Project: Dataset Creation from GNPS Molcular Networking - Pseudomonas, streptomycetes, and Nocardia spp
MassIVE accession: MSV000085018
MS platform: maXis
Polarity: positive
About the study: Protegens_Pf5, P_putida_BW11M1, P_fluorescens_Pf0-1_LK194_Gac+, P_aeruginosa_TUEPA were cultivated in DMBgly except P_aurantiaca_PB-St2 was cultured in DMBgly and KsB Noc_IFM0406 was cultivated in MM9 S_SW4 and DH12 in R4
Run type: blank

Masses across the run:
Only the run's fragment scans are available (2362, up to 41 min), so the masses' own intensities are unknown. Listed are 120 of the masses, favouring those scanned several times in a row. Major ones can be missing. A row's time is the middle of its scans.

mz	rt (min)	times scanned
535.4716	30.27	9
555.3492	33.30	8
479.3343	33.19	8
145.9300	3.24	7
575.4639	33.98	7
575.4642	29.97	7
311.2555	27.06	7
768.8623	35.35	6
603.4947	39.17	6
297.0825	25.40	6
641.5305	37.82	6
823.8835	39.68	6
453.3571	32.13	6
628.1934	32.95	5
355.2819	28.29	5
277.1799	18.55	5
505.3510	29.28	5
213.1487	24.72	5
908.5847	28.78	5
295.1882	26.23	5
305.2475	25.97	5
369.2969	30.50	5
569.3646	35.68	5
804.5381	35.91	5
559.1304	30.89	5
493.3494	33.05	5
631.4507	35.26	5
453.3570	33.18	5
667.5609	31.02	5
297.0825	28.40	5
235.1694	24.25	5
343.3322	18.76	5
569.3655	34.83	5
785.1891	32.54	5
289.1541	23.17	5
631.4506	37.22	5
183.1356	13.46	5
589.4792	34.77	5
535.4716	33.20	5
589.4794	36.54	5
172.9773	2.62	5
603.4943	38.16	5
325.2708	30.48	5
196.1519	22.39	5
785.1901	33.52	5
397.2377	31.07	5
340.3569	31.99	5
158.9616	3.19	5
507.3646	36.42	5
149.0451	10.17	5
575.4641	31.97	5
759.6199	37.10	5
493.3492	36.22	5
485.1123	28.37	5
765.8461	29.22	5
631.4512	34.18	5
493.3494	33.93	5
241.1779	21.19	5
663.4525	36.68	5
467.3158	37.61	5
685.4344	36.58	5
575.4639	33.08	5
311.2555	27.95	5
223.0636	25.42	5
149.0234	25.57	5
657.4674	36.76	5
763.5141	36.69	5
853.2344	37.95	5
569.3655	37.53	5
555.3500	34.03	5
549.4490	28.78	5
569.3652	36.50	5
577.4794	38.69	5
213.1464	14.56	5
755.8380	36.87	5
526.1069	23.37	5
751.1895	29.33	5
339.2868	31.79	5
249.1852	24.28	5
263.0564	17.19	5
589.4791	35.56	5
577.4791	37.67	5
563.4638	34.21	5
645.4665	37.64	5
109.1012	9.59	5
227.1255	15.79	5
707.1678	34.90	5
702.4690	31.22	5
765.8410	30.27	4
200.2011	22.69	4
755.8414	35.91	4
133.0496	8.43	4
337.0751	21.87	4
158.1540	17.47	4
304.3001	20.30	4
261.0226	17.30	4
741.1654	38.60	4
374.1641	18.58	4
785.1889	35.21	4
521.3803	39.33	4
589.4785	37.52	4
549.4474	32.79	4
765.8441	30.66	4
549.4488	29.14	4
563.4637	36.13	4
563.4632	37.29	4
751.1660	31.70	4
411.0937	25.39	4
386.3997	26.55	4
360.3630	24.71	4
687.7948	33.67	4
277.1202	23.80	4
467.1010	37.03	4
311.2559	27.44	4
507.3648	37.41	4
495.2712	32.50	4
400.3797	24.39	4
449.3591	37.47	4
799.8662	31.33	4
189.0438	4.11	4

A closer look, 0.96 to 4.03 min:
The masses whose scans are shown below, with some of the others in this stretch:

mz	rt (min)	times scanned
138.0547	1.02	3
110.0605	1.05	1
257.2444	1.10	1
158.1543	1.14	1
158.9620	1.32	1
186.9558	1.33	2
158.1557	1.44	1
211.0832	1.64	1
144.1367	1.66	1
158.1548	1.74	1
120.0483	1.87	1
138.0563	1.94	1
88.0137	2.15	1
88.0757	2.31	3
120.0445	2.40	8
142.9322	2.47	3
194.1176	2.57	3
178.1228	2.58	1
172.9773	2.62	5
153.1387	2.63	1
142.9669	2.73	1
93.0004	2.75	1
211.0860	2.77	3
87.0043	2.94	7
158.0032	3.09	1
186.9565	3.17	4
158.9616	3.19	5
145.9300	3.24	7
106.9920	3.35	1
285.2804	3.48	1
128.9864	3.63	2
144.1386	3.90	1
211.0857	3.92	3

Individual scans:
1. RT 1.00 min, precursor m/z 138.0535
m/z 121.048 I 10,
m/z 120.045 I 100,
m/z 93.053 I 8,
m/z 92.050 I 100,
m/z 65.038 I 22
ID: Composition C7H8NO2+; not identified further. Estimated probability 1.00.
Fragment ions: m/z 65.038 C5H5+ (C2H3NO2 lost) | m/z 92.050 C6H6N+ (CH2O2 lost) | m/z 120.045 C7H6NO+ (H2O lost)

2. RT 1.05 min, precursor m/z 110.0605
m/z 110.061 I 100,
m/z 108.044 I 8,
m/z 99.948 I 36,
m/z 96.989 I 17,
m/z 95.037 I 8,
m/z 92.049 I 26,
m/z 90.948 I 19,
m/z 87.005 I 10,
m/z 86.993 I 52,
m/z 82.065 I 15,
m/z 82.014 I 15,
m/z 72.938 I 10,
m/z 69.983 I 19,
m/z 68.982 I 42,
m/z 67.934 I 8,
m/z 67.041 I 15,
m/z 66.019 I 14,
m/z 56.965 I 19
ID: Tentative composition C6H8NO+. Some main peaks are unassigned, so the spectrum may be mixed.

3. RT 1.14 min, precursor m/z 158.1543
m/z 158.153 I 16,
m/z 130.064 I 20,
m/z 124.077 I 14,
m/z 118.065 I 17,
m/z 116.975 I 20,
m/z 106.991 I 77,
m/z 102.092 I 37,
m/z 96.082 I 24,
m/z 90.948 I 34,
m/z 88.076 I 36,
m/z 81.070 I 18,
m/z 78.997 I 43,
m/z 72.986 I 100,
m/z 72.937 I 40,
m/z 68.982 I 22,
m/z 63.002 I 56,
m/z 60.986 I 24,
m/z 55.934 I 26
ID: Likely formula C9H19NO ([M+H]+, ion C9H20NO+). Some main peaks are unassigned, so the spectrum may be mixed.

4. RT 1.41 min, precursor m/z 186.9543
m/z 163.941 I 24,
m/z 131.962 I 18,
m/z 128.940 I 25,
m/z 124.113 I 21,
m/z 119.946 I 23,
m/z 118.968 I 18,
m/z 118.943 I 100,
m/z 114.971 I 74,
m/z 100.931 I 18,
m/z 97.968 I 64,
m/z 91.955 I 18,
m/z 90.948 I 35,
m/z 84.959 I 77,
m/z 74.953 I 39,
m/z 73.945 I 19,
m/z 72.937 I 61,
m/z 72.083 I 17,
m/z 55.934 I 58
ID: Reads as inorganic or metal-containing ion. This scan alone may not settle the call. Estimated probability 0.60.

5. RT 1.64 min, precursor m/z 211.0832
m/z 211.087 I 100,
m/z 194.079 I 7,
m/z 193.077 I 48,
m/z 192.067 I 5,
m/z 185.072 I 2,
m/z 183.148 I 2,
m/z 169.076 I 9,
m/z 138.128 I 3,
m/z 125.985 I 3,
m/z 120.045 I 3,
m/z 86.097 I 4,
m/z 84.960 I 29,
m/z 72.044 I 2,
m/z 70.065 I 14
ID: Probably not a sample metabolite as such: calcium adduct ion, CaC7H18NO2Na+. Estimated probability 0.53.

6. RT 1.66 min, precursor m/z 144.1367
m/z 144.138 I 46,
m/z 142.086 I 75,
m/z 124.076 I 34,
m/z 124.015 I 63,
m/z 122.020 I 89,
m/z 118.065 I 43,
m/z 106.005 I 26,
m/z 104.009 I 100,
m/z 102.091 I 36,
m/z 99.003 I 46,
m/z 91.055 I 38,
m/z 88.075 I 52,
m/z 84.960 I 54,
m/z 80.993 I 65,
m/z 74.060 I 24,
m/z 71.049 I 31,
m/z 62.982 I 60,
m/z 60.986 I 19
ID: Likely formula C8H17NO ([M+H]+, ion C8H18NO+). Some main peaks are unassigned, so the spectrum may be mixed.

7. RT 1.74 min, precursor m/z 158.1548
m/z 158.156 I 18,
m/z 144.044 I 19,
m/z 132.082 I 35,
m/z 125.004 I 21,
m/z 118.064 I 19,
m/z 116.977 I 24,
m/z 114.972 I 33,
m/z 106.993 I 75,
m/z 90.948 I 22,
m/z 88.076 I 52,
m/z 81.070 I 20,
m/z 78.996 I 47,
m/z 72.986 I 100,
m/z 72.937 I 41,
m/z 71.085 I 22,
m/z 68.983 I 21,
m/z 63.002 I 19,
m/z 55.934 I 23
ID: Likely formula C9H19NO ([M+H]+, ion C9H20NO+). Some main peaks are unassigned, so the spectrum may be mixed.

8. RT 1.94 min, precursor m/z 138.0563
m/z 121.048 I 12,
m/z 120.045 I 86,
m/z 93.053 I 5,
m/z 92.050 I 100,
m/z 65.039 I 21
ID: Composition C7H8NO2+; not identified further. Estimated probability 1.00.
Fragment ions: m/z 65.039 C5H5+ (C2H3NO2 lost) | m/z 92.050 C6H6N+ (CH2O2 lost) | m/z 120.045 C7H6NO+ (H2O lost)

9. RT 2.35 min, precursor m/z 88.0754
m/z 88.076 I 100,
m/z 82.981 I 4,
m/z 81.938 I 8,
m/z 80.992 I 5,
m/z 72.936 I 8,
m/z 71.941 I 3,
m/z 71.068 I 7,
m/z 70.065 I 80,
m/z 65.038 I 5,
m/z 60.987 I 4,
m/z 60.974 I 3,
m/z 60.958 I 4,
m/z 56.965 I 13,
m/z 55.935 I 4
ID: Likely formula C4H9NO ([M+H]+, ion C4H10NO+). This scan alone may not settle the call. Estimated probability 0.85.
Fragment ions: m/z 70.065 C4H8N+ (H2O lost) | m/z 88.076 C4H10NO+ (precursor)

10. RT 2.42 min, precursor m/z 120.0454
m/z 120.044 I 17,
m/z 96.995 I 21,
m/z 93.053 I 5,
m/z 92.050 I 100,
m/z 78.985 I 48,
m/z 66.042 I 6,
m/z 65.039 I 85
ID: Composition C7H6NO+; not identified further. Estimated probability 0.90.
Fragment ions: m/z 65.039 C5H5+ (C2HNO lost) | m/z 92.050 C6H6N+ (CO lost) | m/z 120.044 C7H6NO+ (precursor)

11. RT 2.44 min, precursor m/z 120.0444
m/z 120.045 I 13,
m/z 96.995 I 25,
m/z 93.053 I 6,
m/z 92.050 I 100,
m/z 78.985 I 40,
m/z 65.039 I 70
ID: Composition C7H6NO+; not identified further. Estimated probability 1.00.
Fragment ions: m/z 65.039 C5H5+ (C2HNO lost) | m/z 92.050 C6H6N+ (CO lost) | m/z 120.045 C7H6NO+ (precursor)

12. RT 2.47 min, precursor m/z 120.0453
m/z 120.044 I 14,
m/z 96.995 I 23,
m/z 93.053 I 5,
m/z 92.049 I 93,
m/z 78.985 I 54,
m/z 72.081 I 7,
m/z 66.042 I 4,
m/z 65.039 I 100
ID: Composition C7H6NO+; not identified further. Estimated probability 1.00.
Fragment ions: m/z 65.039 C5H5+ (C2HNO lost) | m/z 92.049 C6H6N+ (CO lost) | m/z 120.044 C7H6NO+ (precursor)

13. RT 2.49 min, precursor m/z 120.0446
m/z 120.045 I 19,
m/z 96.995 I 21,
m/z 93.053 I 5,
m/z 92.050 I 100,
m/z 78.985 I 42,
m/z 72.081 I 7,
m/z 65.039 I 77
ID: Composition C7H6NO+; not identified further. Estimated probability 1.00.
Fragment ions: m/z 65.039 C5H5+ (C2HNO lost) | m/z 92.050 C6H6N+ (CO lost) | m/z 120.045 C7H6NO+ (precursor)

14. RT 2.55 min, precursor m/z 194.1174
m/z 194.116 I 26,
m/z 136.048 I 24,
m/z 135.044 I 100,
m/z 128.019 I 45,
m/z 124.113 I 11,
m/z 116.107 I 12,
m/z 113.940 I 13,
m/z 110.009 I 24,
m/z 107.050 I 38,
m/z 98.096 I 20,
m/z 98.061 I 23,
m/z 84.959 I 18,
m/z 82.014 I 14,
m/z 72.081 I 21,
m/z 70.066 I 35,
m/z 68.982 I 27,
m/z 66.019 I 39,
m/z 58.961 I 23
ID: Tentative composition C11H16NO2+.

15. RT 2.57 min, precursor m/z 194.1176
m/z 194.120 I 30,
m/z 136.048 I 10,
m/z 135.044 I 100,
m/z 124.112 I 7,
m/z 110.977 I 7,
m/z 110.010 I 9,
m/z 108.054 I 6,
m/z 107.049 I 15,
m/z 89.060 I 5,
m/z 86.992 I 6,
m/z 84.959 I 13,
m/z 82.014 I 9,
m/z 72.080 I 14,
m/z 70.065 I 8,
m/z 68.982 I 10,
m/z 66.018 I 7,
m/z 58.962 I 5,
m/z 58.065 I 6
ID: Composition C11H16NO2+; not identified further. Estimated probability 0.96.
Fragment ions: m/z 58.065 C3H8N+ | m/z 70.065 C4H8N+ | m/z 72.080 C4H10N+ | m/z 107.049 C7H7O+ (C4H9NO lost) | m/z 124.112 C8H14N+ (C3H2O2 lost) | m/z 135.044 C8H7O2+ (C3H9N lost) | m/z 194.120 C11H16NO2+ (precursor)

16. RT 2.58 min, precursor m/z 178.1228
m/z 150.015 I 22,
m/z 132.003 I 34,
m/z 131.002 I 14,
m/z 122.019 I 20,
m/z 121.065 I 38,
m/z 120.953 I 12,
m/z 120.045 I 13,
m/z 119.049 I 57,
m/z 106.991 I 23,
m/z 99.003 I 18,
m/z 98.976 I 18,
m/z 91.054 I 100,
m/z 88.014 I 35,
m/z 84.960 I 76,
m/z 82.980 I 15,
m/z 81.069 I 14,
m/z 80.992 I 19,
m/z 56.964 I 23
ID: Likely formula C11H15NO ([M+H]+, ion C11H16NO+). Some main peaks are unassigned, so the spectrum may be mixed.

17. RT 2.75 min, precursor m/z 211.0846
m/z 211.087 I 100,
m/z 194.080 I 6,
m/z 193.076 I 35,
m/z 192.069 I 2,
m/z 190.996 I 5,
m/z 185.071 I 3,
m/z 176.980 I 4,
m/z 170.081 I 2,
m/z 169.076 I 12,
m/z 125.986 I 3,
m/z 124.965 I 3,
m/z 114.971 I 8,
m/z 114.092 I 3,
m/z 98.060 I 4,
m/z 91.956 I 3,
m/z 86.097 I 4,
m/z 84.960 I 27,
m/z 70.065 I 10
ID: Probably not a sample metabolite as such: calcium adduct ion, CaC7H18NO2Na+. Estimated probability 0.53.

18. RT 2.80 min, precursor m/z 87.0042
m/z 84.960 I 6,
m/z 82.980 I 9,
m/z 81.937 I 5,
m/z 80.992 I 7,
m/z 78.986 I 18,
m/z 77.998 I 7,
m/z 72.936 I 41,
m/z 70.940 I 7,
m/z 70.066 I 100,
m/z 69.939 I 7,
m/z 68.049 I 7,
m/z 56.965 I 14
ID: Reads as inorganic or metal-containing ion. This scan alone may not settle the call. Estimated probability 0.78.

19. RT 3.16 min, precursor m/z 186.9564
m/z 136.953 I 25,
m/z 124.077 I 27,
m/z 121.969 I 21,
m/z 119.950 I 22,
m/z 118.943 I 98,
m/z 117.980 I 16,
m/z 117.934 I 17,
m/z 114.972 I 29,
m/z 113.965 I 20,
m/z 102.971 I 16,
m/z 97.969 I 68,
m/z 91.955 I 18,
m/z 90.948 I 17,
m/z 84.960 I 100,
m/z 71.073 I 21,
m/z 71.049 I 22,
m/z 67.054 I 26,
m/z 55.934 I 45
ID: Reads as inorganic or metal-containing ion. This scan alone may not settle the call. Estimated probability 0.78.

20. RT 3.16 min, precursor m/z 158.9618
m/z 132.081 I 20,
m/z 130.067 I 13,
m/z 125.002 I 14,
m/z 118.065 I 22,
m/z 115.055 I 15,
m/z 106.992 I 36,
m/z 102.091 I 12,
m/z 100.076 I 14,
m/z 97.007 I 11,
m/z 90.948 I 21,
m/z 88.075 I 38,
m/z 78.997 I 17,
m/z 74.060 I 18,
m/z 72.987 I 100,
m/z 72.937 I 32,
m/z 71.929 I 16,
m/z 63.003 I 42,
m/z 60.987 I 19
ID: Reads as salt cluster ion. This scan alone may not settle the call. Estimated probability 0.78.

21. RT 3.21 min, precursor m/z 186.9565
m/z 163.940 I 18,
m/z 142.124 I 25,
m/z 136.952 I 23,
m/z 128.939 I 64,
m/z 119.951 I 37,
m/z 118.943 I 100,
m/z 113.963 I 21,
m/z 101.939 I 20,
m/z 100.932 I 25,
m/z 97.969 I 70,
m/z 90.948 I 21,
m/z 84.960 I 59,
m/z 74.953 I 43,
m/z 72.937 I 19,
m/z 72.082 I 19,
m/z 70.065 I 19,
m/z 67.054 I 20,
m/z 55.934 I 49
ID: Reads as inorganic or metal-containing ion. This scan alone may not settle the call. Estimated probability 0.78.

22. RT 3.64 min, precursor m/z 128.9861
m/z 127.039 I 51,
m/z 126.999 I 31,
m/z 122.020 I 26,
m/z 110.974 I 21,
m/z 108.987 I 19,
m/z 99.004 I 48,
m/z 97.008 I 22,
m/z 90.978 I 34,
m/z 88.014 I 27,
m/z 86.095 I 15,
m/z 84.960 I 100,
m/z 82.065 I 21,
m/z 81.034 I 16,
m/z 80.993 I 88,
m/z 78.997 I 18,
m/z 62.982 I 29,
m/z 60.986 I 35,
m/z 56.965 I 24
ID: Probably not a sample metabolite as such: magnesium adduct ion, MgC3H5O2S+. Estimated probability 0.74.

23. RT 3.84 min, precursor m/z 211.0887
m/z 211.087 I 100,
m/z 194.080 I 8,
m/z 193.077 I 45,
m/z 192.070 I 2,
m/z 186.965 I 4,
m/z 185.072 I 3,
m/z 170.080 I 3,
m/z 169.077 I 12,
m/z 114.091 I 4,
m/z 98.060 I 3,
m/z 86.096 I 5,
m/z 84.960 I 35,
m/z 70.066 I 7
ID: Likely formula C13H10N2O ([M+H]+, ion C13H11N2O+). Estimated probability 0.86.
Fragment ions: m/z 169.077 C11H9N2+ (C2H2O lost) | m/z 185.072 C11H9N2O+ (C2H2 lost) | m/z 193.077 C13H9N2+ (H2O lost) | m/z 211.087 C13H11N2O+ (precursor)

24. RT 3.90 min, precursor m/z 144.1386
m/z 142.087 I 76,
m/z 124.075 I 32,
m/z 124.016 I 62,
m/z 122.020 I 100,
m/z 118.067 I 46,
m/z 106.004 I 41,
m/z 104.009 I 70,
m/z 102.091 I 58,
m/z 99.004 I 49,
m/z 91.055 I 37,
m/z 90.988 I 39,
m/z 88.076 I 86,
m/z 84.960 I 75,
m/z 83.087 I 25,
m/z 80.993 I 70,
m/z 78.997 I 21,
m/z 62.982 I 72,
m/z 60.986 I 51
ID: Likely formula C8H17NO ([M+H]+, ion C8H18NO+). Some main peaks are unassigned, so the spectrum may be mixed.

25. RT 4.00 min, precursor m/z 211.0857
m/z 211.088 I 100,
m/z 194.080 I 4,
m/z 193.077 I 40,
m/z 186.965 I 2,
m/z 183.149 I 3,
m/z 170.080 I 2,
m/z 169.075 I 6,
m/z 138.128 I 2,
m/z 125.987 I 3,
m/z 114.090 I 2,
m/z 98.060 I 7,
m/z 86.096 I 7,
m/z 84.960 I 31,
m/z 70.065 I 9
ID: Probably not a sample metabolite as such: calcium adduct ion, CaC7H18NO2Na+. Estimated probability 0.53.

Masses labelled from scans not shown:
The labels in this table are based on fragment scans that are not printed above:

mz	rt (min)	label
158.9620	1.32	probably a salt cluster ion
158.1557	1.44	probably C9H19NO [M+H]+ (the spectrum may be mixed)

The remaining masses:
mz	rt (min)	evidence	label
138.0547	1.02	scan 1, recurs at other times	C7H8NO2+ (perhaps background, or a peak's tail)
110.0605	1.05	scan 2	tentatively C6H8NO+ (the spectrum may be mixed)
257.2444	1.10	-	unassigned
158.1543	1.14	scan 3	probably C9H19NO [M+H]+ (the spectrum may be mixed)
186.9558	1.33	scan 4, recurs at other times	probably an inorganic or metal-containing ion (perhaps background, or a peak's tail)
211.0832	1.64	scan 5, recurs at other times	probably a calcium adduct ion (perhaps background, or a peak's tail)
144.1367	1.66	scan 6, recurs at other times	probably C8H17NO [M+H]+ (the spectrum may be mixed) (perhaps background, or a peak's tail)
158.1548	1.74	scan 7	probably C9H19NO [M+H]+ (the spectrum may be mixed)
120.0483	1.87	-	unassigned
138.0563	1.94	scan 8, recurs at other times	C7H8NO2+ (perhaps background, or a peak's tail)
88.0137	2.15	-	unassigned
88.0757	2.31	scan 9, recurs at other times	probably C4H9NO [M+H]+ (perhaps background, or a peak's tail)
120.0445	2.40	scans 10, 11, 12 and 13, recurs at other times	C7H6NO+ (perhaps background, or a peak's tail)
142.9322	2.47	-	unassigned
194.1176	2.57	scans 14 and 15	tentatively C11H16NO2+
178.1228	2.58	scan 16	probably C11H15NO [M+H]+ (the spectrum may be mixed)
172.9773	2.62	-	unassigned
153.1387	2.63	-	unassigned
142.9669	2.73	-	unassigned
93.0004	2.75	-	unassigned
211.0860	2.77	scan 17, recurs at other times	probably a calcium adduct ion (perhaps background, or a peak's tail)
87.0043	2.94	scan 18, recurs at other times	probably an inorganic or metal-containing ion (perhaps background, or a peak's tail)
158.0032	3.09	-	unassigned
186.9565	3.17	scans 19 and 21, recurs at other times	probably an inorganic or metal-containing ion (perhaps background, or a peak's tail)
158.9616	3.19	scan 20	probably a salt cluster ion
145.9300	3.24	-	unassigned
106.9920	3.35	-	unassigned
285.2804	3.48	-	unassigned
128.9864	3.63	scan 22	probably a magnesium adduct ion
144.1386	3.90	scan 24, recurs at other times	probably C8H17NO [M+H]+ (the spectrum may be mixed) (perhaps background, or a peak's tail)
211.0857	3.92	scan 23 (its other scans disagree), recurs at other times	probably C13H10N2O [M+H]+ (perhaps background, or a peak's tail)